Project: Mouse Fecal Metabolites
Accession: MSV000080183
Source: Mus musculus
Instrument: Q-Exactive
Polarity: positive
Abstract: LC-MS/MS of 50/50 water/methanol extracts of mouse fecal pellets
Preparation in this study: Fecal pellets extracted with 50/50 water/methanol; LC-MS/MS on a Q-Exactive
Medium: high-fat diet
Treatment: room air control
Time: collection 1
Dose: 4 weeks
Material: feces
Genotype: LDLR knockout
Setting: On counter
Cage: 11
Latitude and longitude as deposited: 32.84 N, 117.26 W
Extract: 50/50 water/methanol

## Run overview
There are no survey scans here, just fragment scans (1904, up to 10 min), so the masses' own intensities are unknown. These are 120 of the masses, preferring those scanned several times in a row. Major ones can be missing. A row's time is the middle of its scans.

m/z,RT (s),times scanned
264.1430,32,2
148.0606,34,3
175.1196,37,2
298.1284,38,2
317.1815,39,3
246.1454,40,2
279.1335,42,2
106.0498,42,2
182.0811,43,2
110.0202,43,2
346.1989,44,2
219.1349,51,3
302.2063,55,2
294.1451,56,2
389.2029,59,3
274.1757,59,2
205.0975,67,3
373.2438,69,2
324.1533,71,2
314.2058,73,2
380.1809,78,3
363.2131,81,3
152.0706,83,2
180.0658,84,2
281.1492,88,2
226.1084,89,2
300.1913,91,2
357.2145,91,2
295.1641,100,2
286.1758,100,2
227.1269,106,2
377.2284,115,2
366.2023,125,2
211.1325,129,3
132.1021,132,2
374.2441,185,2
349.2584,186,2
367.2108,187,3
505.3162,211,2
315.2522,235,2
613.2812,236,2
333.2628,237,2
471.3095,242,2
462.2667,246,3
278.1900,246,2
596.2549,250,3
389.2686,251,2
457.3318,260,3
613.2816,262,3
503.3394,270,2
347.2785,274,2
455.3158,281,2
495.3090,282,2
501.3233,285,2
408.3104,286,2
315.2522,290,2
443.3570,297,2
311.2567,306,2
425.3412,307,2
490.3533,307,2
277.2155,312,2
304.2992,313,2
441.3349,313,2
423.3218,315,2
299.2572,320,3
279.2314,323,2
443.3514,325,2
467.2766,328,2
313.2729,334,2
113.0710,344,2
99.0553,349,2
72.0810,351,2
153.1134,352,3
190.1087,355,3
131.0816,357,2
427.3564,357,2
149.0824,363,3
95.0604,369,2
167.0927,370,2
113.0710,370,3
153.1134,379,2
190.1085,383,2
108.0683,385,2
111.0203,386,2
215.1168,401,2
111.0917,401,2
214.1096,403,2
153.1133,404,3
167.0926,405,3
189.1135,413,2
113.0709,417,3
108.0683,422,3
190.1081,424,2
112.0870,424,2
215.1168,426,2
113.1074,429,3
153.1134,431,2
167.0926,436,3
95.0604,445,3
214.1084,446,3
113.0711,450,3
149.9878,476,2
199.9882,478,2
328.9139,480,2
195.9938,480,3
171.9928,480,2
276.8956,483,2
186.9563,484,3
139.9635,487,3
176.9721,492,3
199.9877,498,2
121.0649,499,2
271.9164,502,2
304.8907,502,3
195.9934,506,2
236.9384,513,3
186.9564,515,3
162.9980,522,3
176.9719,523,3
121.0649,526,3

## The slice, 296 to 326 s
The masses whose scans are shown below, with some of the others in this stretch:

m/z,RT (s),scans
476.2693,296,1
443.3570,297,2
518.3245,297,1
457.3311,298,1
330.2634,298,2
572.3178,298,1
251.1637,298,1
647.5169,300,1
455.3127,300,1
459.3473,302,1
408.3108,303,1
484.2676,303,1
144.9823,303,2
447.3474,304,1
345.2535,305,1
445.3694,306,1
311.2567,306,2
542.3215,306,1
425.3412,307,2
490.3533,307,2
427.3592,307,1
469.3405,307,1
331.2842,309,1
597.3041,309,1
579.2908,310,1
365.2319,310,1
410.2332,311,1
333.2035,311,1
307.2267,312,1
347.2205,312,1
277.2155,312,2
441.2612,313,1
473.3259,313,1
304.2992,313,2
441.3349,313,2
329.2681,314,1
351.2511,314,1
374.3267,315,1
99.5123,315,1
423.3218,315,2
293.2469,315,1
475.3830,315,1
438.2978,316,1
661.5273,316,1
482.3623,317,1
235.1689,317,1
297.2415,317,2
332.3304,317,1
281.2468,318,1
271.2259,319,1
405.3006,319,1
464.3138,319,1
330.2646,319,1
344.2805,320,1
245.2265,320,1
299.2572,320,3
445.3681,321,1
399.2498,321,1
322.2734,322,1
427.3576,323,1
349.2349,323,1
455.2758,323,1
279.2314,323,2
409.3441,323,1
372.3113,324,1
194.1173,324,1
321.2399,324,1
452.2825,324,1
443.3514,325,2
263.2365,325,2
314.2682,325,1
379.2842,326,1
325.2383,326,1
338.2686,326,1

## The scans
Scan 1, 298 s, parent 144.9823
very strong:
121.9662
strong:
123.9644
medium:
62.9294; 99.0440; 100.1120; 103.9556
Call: Likely inorganic or metal-containing ion.

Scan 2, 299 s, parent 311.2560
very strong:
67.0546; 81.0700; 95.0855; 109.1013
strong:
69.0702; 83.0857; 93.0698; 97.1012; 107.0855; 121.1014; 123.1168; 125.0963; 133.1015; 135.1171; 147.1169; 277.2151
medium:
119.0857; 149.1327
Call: Composition C19H35O3+; not identified further. This scan alone may not settle the call.
Fragment ions: m/z 67.0546 C5H7+ | m/z 69.0702 C5H9+ | m/z 81.0700 C6H9+ | m/z 83.0857 C6H11+ | m/z 93.0698 C7H9+ | m/z 95.0855 C7H11+ | m/z 97.1012 C7H13+ | m/z 107.0855 C8H11+ | m/z 109.1013 C8H13+ | m/z 119.0857 C9H11+ | m/z 121.1014 C9H13+ | m/z 123.1168 C9H15+ | m/z 125.0963 C8H13O+ | m/z 133.1015 C10H13+ | m/z 135.1171 C10H15+ | m/z 147.1169 C11H15+ | m/z 149.1327 C11H17+ | m/z 277.2151 C18H29O2+

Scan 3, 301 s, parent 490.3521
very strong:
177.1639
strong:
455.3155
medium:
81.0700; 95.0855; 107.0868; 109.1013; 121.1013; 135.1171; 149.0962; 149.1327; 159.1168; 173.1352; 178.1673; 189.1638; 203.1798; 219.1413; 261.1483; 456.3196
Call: Likely formula C29H44O5 ([M+NH4]+, ion C29H48NO5+).
Fragment ions: m/z 81.0700 C6H9+ | m/z 95.0855 C7H11+ | m/z 107.0868 C8H11+ | m/z 109.1013 C8H13+ | m/z 121.1013 C9H13+ | m/z 135.1171 C10H15+ | m/z 149.0962 C10H13O+ | m/z 149.1327 C11H17+ | m/z 159.1168 C12H15+ | m/z 177.1639 C13H21+ | m/z 189.1638 C14H21+ | m/z 203.1798 C15H23+ | m/z 261.1483 C16H21O3+ | m/z 455.3155 C29H43O4+

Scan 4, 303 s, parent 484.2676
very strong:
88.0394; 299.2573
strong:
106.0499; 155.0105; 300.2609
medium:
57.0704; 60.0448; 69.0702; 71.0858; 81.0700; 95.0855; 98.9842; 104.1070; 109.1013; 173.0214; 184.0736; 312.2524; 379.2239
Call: Tentatively the lipid LPS 15:0 (C21H42NO9P, [M+H]+).
Fragment ions: m/z 57.0704 C4H9+ | m/z 60.0448 C2H6NO+ | m/z 69.0702 C5H9+ | m/z 71.0858 C5H11+ | m/z 81.0700 C6H9+ | m/z 88.0394 C3H6NO2+ | m/z 95.0855 C7H11+ | m/z 98.9842 H4O4P+ | m/z 104.1070 C5H14NO+ | m/z 106.0499 C3H8NO3+ | m/z 109.1013 C8H13+ | m/z 155.0105 C3H8O5P+ | m/z 173.0214 C3H10O6P+ | m/z 184.0736 C5H15NO4P+ | m/z 299.2573 C18H35O3+ | m/z 312.2524 C18H34NO3+ | m/z 379.2239 C18H36O6P+

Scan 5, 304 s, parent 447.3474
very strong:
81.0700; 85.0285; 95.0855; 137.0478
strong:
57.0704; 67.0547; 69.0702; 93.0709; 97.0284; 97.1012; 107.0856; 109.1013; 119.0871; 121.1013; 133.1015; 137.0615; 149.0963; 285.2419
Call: Composition C28H47O4+; not identified further. This scan alone may not settle the call.
Fragment ions: m/z 57.0704 C4H9+ | m/z 67.0547 C5H7+ | m/z 69.0702 C5H9+ | m/z 81.0700 C6H9+ | m/z 85.0285 C4H5O2+ | m/z 93.0709 C7H9+ | m/z 95.0855 C7H11+ | m/z 97.0284 C5H5O2+ | m/z 97.1012 C7H13+ | m/z 107.0856 C8H11+ | m/z 109.1013 C8H13+ | m/z 119.0871 C9H11+ | m/z 121.1013 C9H13+ | m/z 133.1015 C10H13+ | m/z 149.0963 C10H13O+ | m/z 285.2419 C17H33O3+

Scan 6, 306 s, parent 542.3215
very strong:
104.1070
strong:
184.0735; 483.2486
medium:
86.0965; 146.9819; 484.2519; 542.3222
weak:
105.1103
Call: Likely formula C26H50NO7P ([M+Na]+, ion C26H50NNaO7P+). Likely class: Glycerophospholipids.
Fragment ions: m/z 86.0965 C5H12N+ | m/z 104.1070 C5H14NO+ | m/z 146.9819 C2H5NaO4P+ | m/z 483.2486 C23H41NaO7P+ | m/z 542.3222 C26H50NNaO7P+ (precursor)

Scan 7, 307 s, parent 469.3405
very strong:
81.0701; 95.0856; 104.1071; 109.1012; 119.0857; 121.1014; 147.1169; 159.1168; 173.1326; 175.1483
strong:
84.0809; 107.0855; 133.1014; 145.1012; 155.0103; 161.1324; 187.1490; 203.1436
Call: Ranked ion formulas (unconfirmed): C29H45N2O3+, score 0.25. Low-mass fragments fit 133.1014 C10H13+, 121.1014 C9H13+, 119.0857 C9H11+, 104.1071 C5H14NO+, 84.0809 C5H10N+, 81.0701 C6H9+.

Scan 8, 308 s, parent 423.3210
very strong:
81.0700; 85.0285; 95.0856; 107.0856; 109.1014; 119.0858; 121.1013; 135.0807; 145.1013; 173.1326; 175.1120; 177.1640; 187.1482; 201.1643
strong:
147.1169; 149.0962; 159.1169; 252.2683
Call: Ranked ion formulas (unconfirmed): C24H43N2O4+, score 0.29. Low-mass fragments fit 119.0858 C9H11+, 109.1014 C8H13+.

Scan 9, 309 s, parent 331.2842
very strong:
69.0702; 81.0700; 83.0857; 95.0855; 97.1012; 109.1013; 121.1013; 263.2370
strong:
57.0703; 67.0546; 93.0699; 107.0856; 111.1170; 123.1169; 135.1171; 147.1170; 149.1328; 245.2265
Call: Likely formula C19H38O4 ([M+H]+, ion C19H39O4+). Likely class: Fatty Acyls.
Fragment ions: m/z 57.0703 C4H9+ | m/z 67.0546 C5H7+ | m/z 69.0702 C5H9+ | m/z 81.0700 C6H9+ | m/z 83.0857 C6H11+ | m/z 93.0699 C7H9+ | m/z 95.0855 C7H11+ | m/z 97.1012 C7H13+ | m/z 107.0856 C8H11+ | m/z 109.1013 C8H13+ | m/z 111.1170 C8H15+ | m/z 121.1013 C9H13+ | m/z 123.1169 C9H15+ | m/z 135.1171 C10H15+ | m/z 147.1170 C11H15+ | m/z 149.1328 C11H17+ | m/z 245.2265 C18H29+ | m/z 263.2370 C18H31O+
Structure candidates for C19H38O4 [M+H]+, most likely first: methyl 9,18-dihydroxyoctadecanoate, COC(=O)CCCCCCCC(O)CCCCCCCCCO (0.18) | methyl 10,18-dihydroxyoctadecanoate, COC(=O)CCCCCCCCC(O)CCCCCCCCO (0.16) | methyl 9,10-dihydroxyoctadecanoate, CCCCCCCCC(O)C(O)CCCCCCCC(=O)OC (0.04) | something else (0.62)

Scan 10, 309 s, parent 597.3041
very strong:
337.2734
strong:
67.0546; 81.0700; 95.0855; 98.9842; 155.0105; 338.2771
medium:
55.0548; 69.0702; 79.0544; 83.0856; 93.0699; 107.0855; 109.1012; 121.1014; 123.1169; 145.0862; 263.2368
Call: Tentatively the lipid LPI 18:2 (C27H49O12P, [M+H]+).
Fragment ions: m/z 55.0548 C4H7+ | m/z 67.0546 C5H7+ | m/z 69.0702 C5H9+ | m/z 79.0544 C6H7+ | m/z 81.0700 C6H9+ | m/z 83.0856 C6H11+ | m/z 93.0699 C7H9+ | m/z 95.0855 C7H11+ | m/z 98.9842 H4O4P+ | m/z 107.0855 C8H11+ | m/z 109.1012 C8H13+ | m/z 121.1014 C9H13+ | m/z 123.1169 C9H15+ | m/z 145.0862 C7H13O3+ | m/z 155.0105 C3H8O5P+ | m/z 263.2368 C18H31O+ | m/z 337.2734 C21H37O3+

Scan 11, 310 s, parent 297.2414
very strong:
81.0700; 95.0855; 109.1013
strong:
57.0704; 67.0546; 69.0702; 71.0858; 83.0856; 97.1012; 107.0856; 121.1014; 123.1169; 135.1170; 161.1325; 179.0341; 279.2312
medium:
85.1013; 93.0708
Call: Tentatively the lipid FA 18:1;O2 (C18H34O4, [M+H-H2O]+).
Fragment ions: m/z 57.0704 C4H9+ | m/z 67.0546 C5H7+ | m/z 69.0702 C5H9+ | m/z 71.0858 C5H11+ | m/z 81.0700 C6H9+ | m/z 83.0856 C6H11+ | m/z 85.1013 C6H13+ | m/z 93.0708 C7H9+ | m/z 95.0855 C7H11+ | m/z 97.1012 C7H13+ | m/z 107.0856 C8H11+ | m/z 109.1013 C8H13+ | m/z 121.1014 C9H13+ | m/z 123.1169 C9H15+ | m/z 135.1170 C10H15+ | m/z 161.1325 C12H17+ | m/z 279.2312 C18H31O2+

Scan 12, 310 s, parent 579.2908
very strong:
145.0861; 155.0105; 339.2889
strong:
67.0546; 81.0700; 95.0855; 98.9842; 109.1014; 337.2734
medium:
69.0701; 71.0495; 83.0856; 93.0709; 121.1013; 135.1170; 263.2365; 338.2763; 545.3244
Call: Appears at about the same time as scan 10, and together they fit one molecule, C27H49O12P, as [M+H]+ there and [M+H-H2O]+ here. So this ion is probably C27H48O11P+.
Fragment ions: m/z 67.0546 C5H7+ | m/z 69.0701 C5H9+ | m/z 71.0495 C4H7O+ | m/z 81.0700 C6H9+ | m/z 83.0856 C6H11+ | m/z 93.0709 C7H9+ | m/z 95.0855 C7H11+ | m/z 98.9842 H4O4P+ | m/z 109.1014 C8H13+ | m/z 121.1013 C9H13+ | m/z 135.1170 C10H15+ | m/z 145.0861 C7H13O3+ | m/z 155.0105 C3H8O5P+ | m/z 263.2365 C18H31O+ | m/z 337.2734 C21H37O3+ | m/z 339.2889 C21H39O3+

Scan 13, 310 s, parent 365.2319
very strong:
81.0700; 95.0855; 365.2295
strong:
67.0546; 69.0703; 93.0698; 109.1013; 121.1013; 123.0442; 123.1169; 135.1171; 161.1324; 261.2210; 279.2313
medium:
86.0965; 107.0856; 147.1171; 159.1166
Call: Losses from the precursor: C3H2O3 to 279.2313. Low-mass fragments fit 147.1171 C11H15+, 135.1171 C10H15+, 86.0965 C5H12N+, 69.0703 C5H9+, 67.0546 C5H7+.

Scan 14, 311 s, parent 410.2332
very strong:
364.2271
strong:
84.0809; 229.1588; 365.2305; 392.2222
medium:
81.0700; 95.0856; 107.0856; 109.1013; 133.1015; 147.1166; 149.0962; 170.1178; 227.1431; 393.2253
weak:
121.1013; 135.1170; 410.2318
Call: Tentative composition C25H32NO4+.
Fragment ions: m/z 81.0700 C6H9+ | m/z 84.0809 C5H10N+ | m/z 95.0856 C7H11+ | m/z 107.0856 C8H11+ | m/z 109.1013 C8H13+ | m/z 121.1013 C9H13+ | m/z 133.1015 C10H13+ | m/z 135.1170 C10H15+ | m/z 147.1166 C11H15+ | m/z 149.0962 C10H13O+ | m/z 170.1178 C9H16NO2+ | m/z 227.1431 C16H19O+ | m/z 229.1588 C16H21O+ | m/z 364.2271 C24H30NO2+ | m/z 392.2222 C25H30NO3+ | m/z 410.2318 C25H32NO4+ (precursor)

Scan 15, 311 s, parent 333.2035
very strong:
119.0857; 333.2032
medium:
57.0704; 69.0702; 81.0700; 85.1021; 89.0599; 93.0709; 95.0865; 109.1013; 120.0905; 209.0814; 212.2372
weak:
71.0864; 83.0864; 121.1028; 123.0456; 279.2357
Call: Tentative composition C20H29O4+.
Fragment ions: m/z 57.0704 C4H9+ | m/z 69.0702 C5H9+ | m/z 71.0864 C5H11+ | m/z 81.0700 C6H9+ | m/z 83.0864 C6H11+ | m/z 85.1021 C6H13+ | m/z 93.0709 C7H9+ | m/z 95.0865 C7H11+ | m/z 109.1013 C8H13+ | m/z 119.0857 C9H11+ | m/z 121.1028 C9H13+ | m/z 123.0456 C7H7O2+ | m/z 209.0814 C11H13O4+ | m/z 333.2032 C20H29O4+ (precursor)

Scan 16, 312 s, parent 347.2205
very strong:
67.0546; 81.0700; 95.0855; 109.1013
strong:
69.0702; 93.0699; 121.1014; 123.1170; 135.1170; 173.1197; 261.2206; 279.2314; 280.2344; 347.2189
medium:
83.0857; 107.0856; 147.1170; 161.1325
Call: Likely formula C19H32O4 ([M+Na]+, ion C19H32NaO4+).
Fragment ions: m/z 67.0546 C5H7+ | m/z 69.0702 C5H9+ | m/z 81.0700 C6H9+ | m/z 83.0857 C6H11+ | m/z 93.0699 C7H9+ | m/z 95.0855 C7H11+ | m/z 107.0856 C8H11+ | m/z 109.1013 C8H13+ | m/z 121.1014 C9H13+ | m/z 123.1170 C9H15+ | m/z 135.1170 C10H15+ | m/z 147.1170 C11H15+ | m/z 161.1325 C12H17+ | m/z 347.2189 C19H32NaO4+ (precursor)

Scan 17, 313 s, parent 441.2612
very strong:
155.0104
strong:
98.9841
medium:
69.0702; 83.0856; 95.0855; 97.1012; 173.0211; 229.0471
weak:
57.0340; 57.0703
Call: Tentatively the lipid LPG O-14:1 (C20H41O8P, [M+H]+).
Fragment ions: m/z 57.0340 C3H5O+ | m/z 57.0703 C4H9+ | m/z 69.0702 C5H9+ | m/z 83.0856 C6H11+ | m/z 95.0855 C7H11+ | m/z 97.1012 C7H13+ | m/z 98.9841 H4O4P+ | m/z 155.0104 C3H8O5P+ | m/z 173.0211 C3H10O6P+ | m/z 229.0471 C6H14O7P+

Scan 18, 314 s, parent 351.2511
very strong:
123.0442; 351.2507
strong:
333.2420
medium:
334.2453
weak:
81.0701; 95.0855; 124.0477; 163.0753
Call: Ranked ion formulas (unconfirmed): C21H35O4+, score 0.77; C19H36NaO4+, score 0.12. Assuming C21H35O4+: fragment formulas: 333.2420 C21H33O3+, 163.0753 C10H11O2+, 123.0442 C7H7O2+, 95.0855 C7H11+, 81.0701 C6H9+. Losses from the precursor: H2O to 333.2420.

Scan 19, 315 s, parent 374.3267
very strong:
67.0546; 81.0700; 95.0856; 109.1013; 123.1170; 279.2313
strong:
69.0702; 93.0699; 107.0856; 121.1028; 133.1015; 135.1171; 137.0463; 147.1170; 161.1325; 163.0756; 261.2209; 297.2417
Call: Likely formula C21H40O4 ([M+NH4]+, ion C21H44NO4+).
Fragment ions: m/z 67.0546 C5H7+ | m/z 69.0702 C5H9+ | m/z 81.0700 C6H9+ | m/z 93.0699 C7H9+ | m/z 95.0856 C7H11+ | m/z 107.0856 C8H11+ | m/z 109.1013 C8H13+ | m/z 121.1028 C9H13+ | m/z 123.1170 C9H15+ | m/z 133.1015 C10H13+ | m/z 135.1171 C10H15+ | m/z 147.1170 C11H15+ | m/z 161.1325 C12H17+ | m/z 261.2209 C18H29O+ | m/z 279.2313 C18H31O2+ | m/z 297.2417 C18H33O3+

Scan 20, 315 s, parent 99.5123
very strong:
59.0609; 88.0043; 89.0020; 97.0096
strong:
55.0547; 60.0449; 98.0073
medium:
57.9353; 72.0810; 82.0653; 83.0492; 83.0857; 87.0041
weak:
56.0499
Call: No confident match or formula.

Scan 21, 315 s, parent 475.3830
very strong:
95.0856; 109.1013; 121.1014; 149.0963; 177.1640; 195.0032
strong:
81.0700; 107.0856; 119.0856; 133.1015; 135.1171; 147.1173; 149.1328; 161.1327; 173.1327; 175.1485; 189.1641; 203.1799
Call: Composition C30H51O4+; not identified further. Likely class: Prenol lipids. This scan alone may not settle the call.
Fragment ions: m/z 81.0700 C6H9+ | m/z 95.0856 C7H11+ | m/z 107.0856 C8H11+ | m/z 109.1013 C8H13+ | m/z 119.0856 C9H11+ | m/z 121.1014 C9H13+ | m/z 133.1015 C10H13+ | m/z 135.1171 C10H15+ | m/z 147.1173 C11H15+ | m/z 149.0963 C10H13O+ | m/z 149.1328 C11H17+ | m/z 161.1327 C12H17+ | m/z 173.1327 C13H17+ | m/z 175.1485 C13H19+ | m/z 177.1640 C13H21+ | m/z 189.1641 C14H21+ | m/z 203.1799 C15H23+

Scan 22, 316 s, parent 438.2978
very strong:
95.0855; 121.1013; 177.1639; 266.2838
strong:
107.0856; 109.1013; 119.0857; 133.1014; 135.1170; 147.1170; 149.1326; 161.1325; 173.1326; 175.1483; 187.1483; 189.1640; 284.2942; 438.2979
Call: Tentatively the lipid LPE O-16:1 (C21H44NO6P, [M+H]+). This scan alone may not settle the call.
Fragment ions: m/z 95.0855 C7H11+ | m/z 107.0856 C8H11+ | m/z 109.1013 C8H13+ | m/z 119.0857 C9H11+ | m/z 121.1013 C9H13+ | m/z 133.1014 C10H13+ | m/z 135.1170 C10H15+ | m/z 147.1170 C11H15+ | m/z 149.1326 C11H17+ | m/z 161.1325 C12H17+ | m/z 173.1326 C13H17+ | m/z 175.1483 C13H19+ | m/z 177.1639 C13H21+ | m/z 187.1483 C14H19+ | m/z 189.1640 C14H21+ | m/z 266.2838 C18H36N+ | m/z 284.2942 C18H38NO+ | m/z 438.2979 C21H45NO6P+ (precursor)

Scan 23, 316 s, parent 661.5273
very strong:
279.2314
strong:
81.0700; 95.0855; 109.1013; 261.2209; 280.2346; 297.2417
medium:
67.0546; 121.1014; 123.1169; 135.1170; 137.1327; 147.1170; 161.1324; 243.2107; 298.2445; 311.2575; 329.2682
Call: Ranked ion formulas (unconfirmed): C37H73O9+, score 0.36; C36H74N2O6P+, score 0.14. Low-mass fragments fit 147.1170 C11H15+, 137.1327 C10H17+, 121.1014 C9H13+, 81.0700 C6H9+, 67.0546 C5H7+.

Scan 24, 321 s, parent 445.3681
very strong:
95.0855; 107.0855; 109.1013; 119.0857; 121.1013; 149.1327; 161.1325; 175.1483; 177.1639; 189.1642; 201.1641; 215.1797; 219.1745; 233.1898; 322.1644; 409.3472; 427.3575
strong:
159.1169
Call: Losses from the precursor: H2O to 427.3575, 2 H2O to 409.3472. Low-mass fragments fit 119.0857 C9H11+.

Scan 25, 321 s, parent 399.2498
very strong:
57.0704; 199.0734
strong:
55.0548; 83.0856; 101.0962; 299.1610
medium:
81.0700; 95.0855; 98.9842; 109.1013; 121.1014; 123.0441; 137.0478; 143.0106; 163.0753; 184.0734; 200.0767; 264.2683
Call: Tentatively Tri(butoxyethyl)phosphate, CCCCOCCOP(=O)(OCCOCCCC)OCCOCCCC (C18H39O7P, [M+H]+).
Fragment ions: m/z 55.0548 C4H7+ | m/z 57.0704 C4H9+ | m/z 81.0700 C6H9+ | m/z 83.0856 C6H11+ | m/z 95.0855 C7H11+ | m/z 98.9842 H4O4P+ | m/z 101.0962 C6H13O+ | m/z 109.1013 C8H13+ | m/z 121.1014 C9H13+ | m/z 123.0441 C7H7O2+ | m/z 143.0106 C2H8O5P+ | m/z 163.0753 C10H11O2+ | m/z 299.1610 C12H28O6P+
Structure candidates for C18H39O7P [M+H]+, most likely first: Tri(butoxyethyl)phosphate, CCCCOCCOP(=O)(OCCOCCCC)OCCOCCCC (0.66) | tris[2-(2-methylpropoxy)ethyl] phosphate, CC(C)COCCOP(=O)(OCCOCC(C)C)OCCOCC(C)C (0.03) | tris(2-butan-2-yloxyethyl) phosphate, CCC(C)OCCOP(=O)(OCCOC(C)CC)OCCOC(C)CC (0.03) | something else (0.28)

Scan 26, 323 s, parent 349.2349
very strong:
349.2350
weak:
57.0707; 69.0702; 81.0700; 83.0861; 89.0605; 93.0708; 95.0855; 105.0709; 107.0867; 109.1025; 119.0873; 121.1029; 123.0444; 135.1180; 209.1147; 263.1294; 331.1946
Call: Tentative composition C19H34NaO4+. This scan alone may not settle the call.
Fragment ions: m/z 57.0707 C4H9+ | m/z 69.0702 C5H9+ | m/z 81.0700 C6H9+ | m/z 83.0861 C6H11+ | m/z 93.0708 C7H9+ | m/z 95.0855 C7H11+ | m/z 105.0709 C8H9+ | m/z 107.0867 C8H11+ | m/z 109.1025 C8H13+ | m/z 121.1029 C9H13+ | m/z 123.0444 C7H7O2+ | m/z 135.1180 C10H15+ | m/z 209.1147 C10H18NaO3+ | m/z 349.2350 C19H34NaO4+ (precursor)

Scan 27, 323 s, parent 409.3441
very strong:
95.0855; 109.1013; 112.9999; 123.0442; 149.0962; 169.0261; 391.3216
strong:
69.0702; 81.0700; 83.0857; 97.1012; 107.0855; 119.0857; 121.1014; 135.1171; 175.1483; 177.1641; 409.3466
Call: Tentative composition C29H45O+. This ion alone may not settle the call.
Fragment ions: m/z 69.0702 C5H9+ | m/z 81.0700 C6H9+ | m/z 83.0857 C6H11+ | m/z 95.0855 C7H11+ | m/z 97.1012 C7H13+ | m/z 107.0855 C8H11+ | m/z 109.1013 C8H13+ | m/z 119.0857 C9H11+ | m/z 121.1014 C9H13+ | m/z 135.1171 C10H15+ | m/z 149.0962 C10H13O+ | m/z 175.1483 C13H19+ | m/z 177.1641 C13H21+ | m/z 409.3466 C29H45O+ (precursor)

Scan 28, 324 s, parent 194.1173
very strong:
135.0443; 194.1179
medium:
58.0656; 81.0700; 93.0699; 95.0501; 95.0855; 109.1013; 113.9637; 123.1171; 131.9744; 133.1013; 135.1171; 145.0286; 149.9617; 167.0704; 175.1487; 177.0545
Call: Likely formula C11H15NO2 ([M+H]+, ion C11H16NO2+).
Fragment ions: m/z 58.0656 C3H8N+ | m/z 81.0700 C6H9+ | m/z 93.0699 C7H9+ | m/z 95.0501 C6H7O+ | m/z 95.0855 C7H11+ | m/z 109.1013 C8H13+ | m/z 123.1171 C9H15+ | m/z 133.1013 C10H13+ | m/z 135.0443 C8H7O2+ | m/z 135.1171 C10H15+ | m/z 194.1179 C11H16NO2+ (precursor)

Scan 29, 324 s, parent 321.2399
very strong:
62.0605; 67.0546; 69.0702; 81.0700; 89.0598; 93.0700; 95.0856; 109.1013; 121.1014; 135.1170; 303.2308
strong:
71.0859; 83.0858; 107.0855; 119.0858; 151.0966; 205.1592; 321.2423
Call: Likely formula C20H32O3 ([M+H]+, ion C20H33O3+).
Fragment ions: m/z 67.0546 C5H7+ | m/z 69.0702 C5H9+ | m/z 71.0859 C5H11+ | m/z 81.0700 C6H9+ | m/z 83.0858 C6H11+ | m/z 93.0700 C7H9+ | m/z 95.0856 C7H11+ | m/z 107.0855 C8H11+ | m/z 109.1013 C8H13+ | m/z 119.0858 C9H11+ | m/z 121.1014 C9H13+ | m/z 135.1170 C10H15+ | m/z 205.1592 C14H21O+ | m/z 303.2308 C20H31O2+ | m/z 321.2423 C20H33O3+ (precursor)

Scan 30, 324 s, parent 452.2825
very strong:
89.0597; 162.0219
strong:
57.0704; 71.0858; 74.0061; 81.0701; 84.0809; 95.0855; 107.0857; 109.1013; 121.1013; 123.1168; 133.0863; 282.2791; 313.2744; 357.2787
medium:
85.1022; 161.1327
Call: Tentative composition C25H42NO4S+. This scan alone may not settle the call.
Fragment ions: m/z 57.0704 C4H9+ | m/z 71.0858 C5H11+ | m/z 74.0061 C2H4NS+ | m/z 81.0701 C6H9+ | m/z 84.0809 C5H10N+ | m/z 85.1022 C6H13+ | m/z 95.0855 C7H11+ | m/z 107.0857 C8H11+ | m/z 109.1013 C8H13+ | m/z 121.1013 C9H13+ | m/z 123.1168 C9H15+ | m/z 161.1327 C12H17+ | m/z 162.0219 C5H8NO3S+ | m/z 282.2791 C18H36NO+ | m/z 313.2744 C19H37O3+ | m/z 357.2787 C24H37O2+
Structure candidates for C25H41NO4S [M+H]+, most likely first: CC(=O)NC(CS(=O)CC=C(C)CCC=C(C)CCC=C(C)CCC=C(C)C)C(=O)O (0.33) | something else (0.67)

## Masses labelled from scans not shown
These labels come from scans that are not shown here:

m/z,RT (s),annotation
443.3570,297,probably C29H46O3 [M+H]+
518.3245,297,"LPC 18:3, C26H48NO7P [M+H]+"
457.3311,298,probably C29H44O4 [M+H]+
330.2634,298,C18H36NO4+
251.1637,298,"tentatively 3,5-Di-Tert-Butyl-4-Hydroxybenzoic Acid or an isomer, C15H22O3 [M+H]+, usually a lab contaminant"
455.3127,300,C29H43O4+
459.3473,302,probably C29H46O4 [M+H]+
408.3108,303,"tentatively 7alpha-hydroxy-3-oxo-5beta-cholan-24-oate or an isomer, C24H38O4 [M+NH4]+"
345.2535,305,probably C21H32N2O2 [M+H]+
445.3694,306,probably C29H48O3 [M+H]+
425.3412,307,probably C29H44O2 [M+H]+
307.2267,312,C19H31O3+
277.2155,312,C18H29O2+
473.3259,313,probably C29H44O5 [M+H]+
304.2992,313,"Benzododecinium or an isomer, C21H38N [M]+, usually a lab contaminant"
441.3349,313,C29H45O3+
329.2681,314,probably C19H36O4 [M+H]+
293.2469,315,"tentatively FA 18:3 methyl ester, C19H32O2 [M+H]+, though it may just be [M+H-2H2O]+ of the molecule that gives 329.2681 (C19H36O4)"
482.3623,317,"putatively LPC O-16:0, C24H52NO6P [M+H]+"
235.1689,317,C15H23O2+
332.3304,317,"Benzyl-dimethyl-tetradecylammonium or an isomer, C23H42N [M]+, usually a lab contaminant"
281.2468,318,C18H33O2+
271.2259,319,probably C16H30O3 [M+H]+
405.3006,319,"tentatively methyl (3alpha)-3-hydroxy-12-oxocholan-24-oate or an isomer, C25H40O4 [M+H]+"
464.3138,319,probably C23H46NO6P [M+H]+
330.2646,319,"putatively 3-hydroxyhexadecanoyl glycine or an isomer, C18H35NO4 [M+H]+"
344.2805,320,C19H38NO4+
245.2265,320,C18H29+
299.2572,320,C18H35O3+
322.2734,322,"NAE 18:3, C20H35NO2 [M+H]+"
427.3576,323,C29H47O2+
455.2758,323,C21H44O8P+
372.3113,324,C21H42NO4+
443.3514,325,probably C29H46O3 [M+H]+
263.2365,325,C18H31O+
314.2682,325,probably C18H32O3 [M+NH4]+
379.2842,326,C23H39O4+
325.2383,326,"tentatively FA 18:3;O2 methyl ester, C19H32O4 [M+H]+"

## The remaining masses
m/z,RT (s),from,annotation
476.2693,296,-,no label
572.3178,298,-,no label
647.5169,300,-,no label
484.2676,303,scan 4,"tentatively LPS 15:0, C21H42NO9P [M+H]+"
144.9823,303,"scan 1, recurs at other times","probably an inorganic or metal-containing ion (perhaps background, or a peak's tail)"
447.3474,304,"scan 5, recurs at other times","probably C28H47O4+ (perhaps background, or a peak's tail)"
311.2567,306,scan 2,probably C19H35O3+
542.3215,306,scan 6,probably C26H50NO7P [M+Na]+
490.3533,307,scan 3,probably C29H44O5 [M+NH4]+
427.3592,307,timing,probably [M+H-H2O]+ of the molecule that gives 445.3694 (C29H48O3)
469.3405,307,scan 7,no label
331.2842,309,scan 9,probably C19H38O4 [M+H]+
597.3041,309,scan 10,"tentatively LPI 18:2, C27H49O12P [M+H]+"
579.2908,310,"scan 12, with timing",probably [M+H-H2O]+ of the molecule that gives 597.3041 (tentatively LPI 18:2)
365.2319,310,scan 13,no label
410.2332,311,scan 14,tentatively C25H32NO4+
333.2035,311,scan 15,tentatively C20H29O4+
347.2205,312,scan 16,probably C19H32O4 [M+Na]+
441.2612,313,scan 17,"tentatively LPG O-14:1, C20H41O8P [M+H]+"
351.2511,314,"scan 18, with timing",probably [M+Na]+ of the molecule that gives 329.2681 (C19H36O4)
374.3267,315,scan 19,probably C21H40O4 [M+NH4]+
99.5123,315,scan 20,no label
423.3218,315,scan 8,no label
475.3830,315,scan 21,probably C30H51O4+
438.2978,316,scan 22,"tentatively LPE O-16:1, C21H44NO6P [M+H]+"
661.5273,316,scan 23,no label
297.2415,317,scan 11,"tentatively FA 18:1;O2, C18H34O4 [M+H-H2O]+"
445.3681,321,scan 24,no label
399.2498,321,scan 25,"tentatively Tri(butoxyethyl)phosphate, C18H39O7P [M+H]+, usually a lab contaminant"
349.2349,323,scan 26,tentatively C19H34NaO4+
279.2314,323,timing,probably [M+H-H2O]+ of the molecule that gives 314.2682 (C18H32O3)
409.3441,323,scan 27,tentatively C29H45O+
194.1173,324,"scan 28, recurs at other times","probably C11H15NO2 [M+H]+ (perhaps background, or a peak's tail)"
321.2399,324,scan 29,probably C20H32O3 [M+H]+
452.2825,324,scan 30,tentatively C25H42NO4S+
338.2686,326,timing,probably [M+NH4]+ of the molecule that gives 321.2399 (C20H32O3)

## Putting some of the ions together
- At 306 s, 2 masses probably come from one molecule, C29H48O3: 445.3694 [M+H]+ and 427.3592 [M+H-H2O]+.
- At 309 s, 2 masses probably come from one molecule, tentatively LPI 18:2 (C27H49O12P): 597.3041 [M+H]+ and 579.2908 [M+H-H2O]+.
- At 314 s, 2 masses probably come from one molecule, C19H36O4: 329.2681 [M+H]+ and 351.2511 [M+Na]+.
- At 324 s, 2 masses probably come from one molecule, C20H32O3: 321.2399 [M+H]+ and 338.2686 [M+NH4]+.
- At 325 s, 2 masses probably come from one molecule, C18H32O3: 314.2682 [M+NH4]+ and 279.2314 [M+H-H2O]+.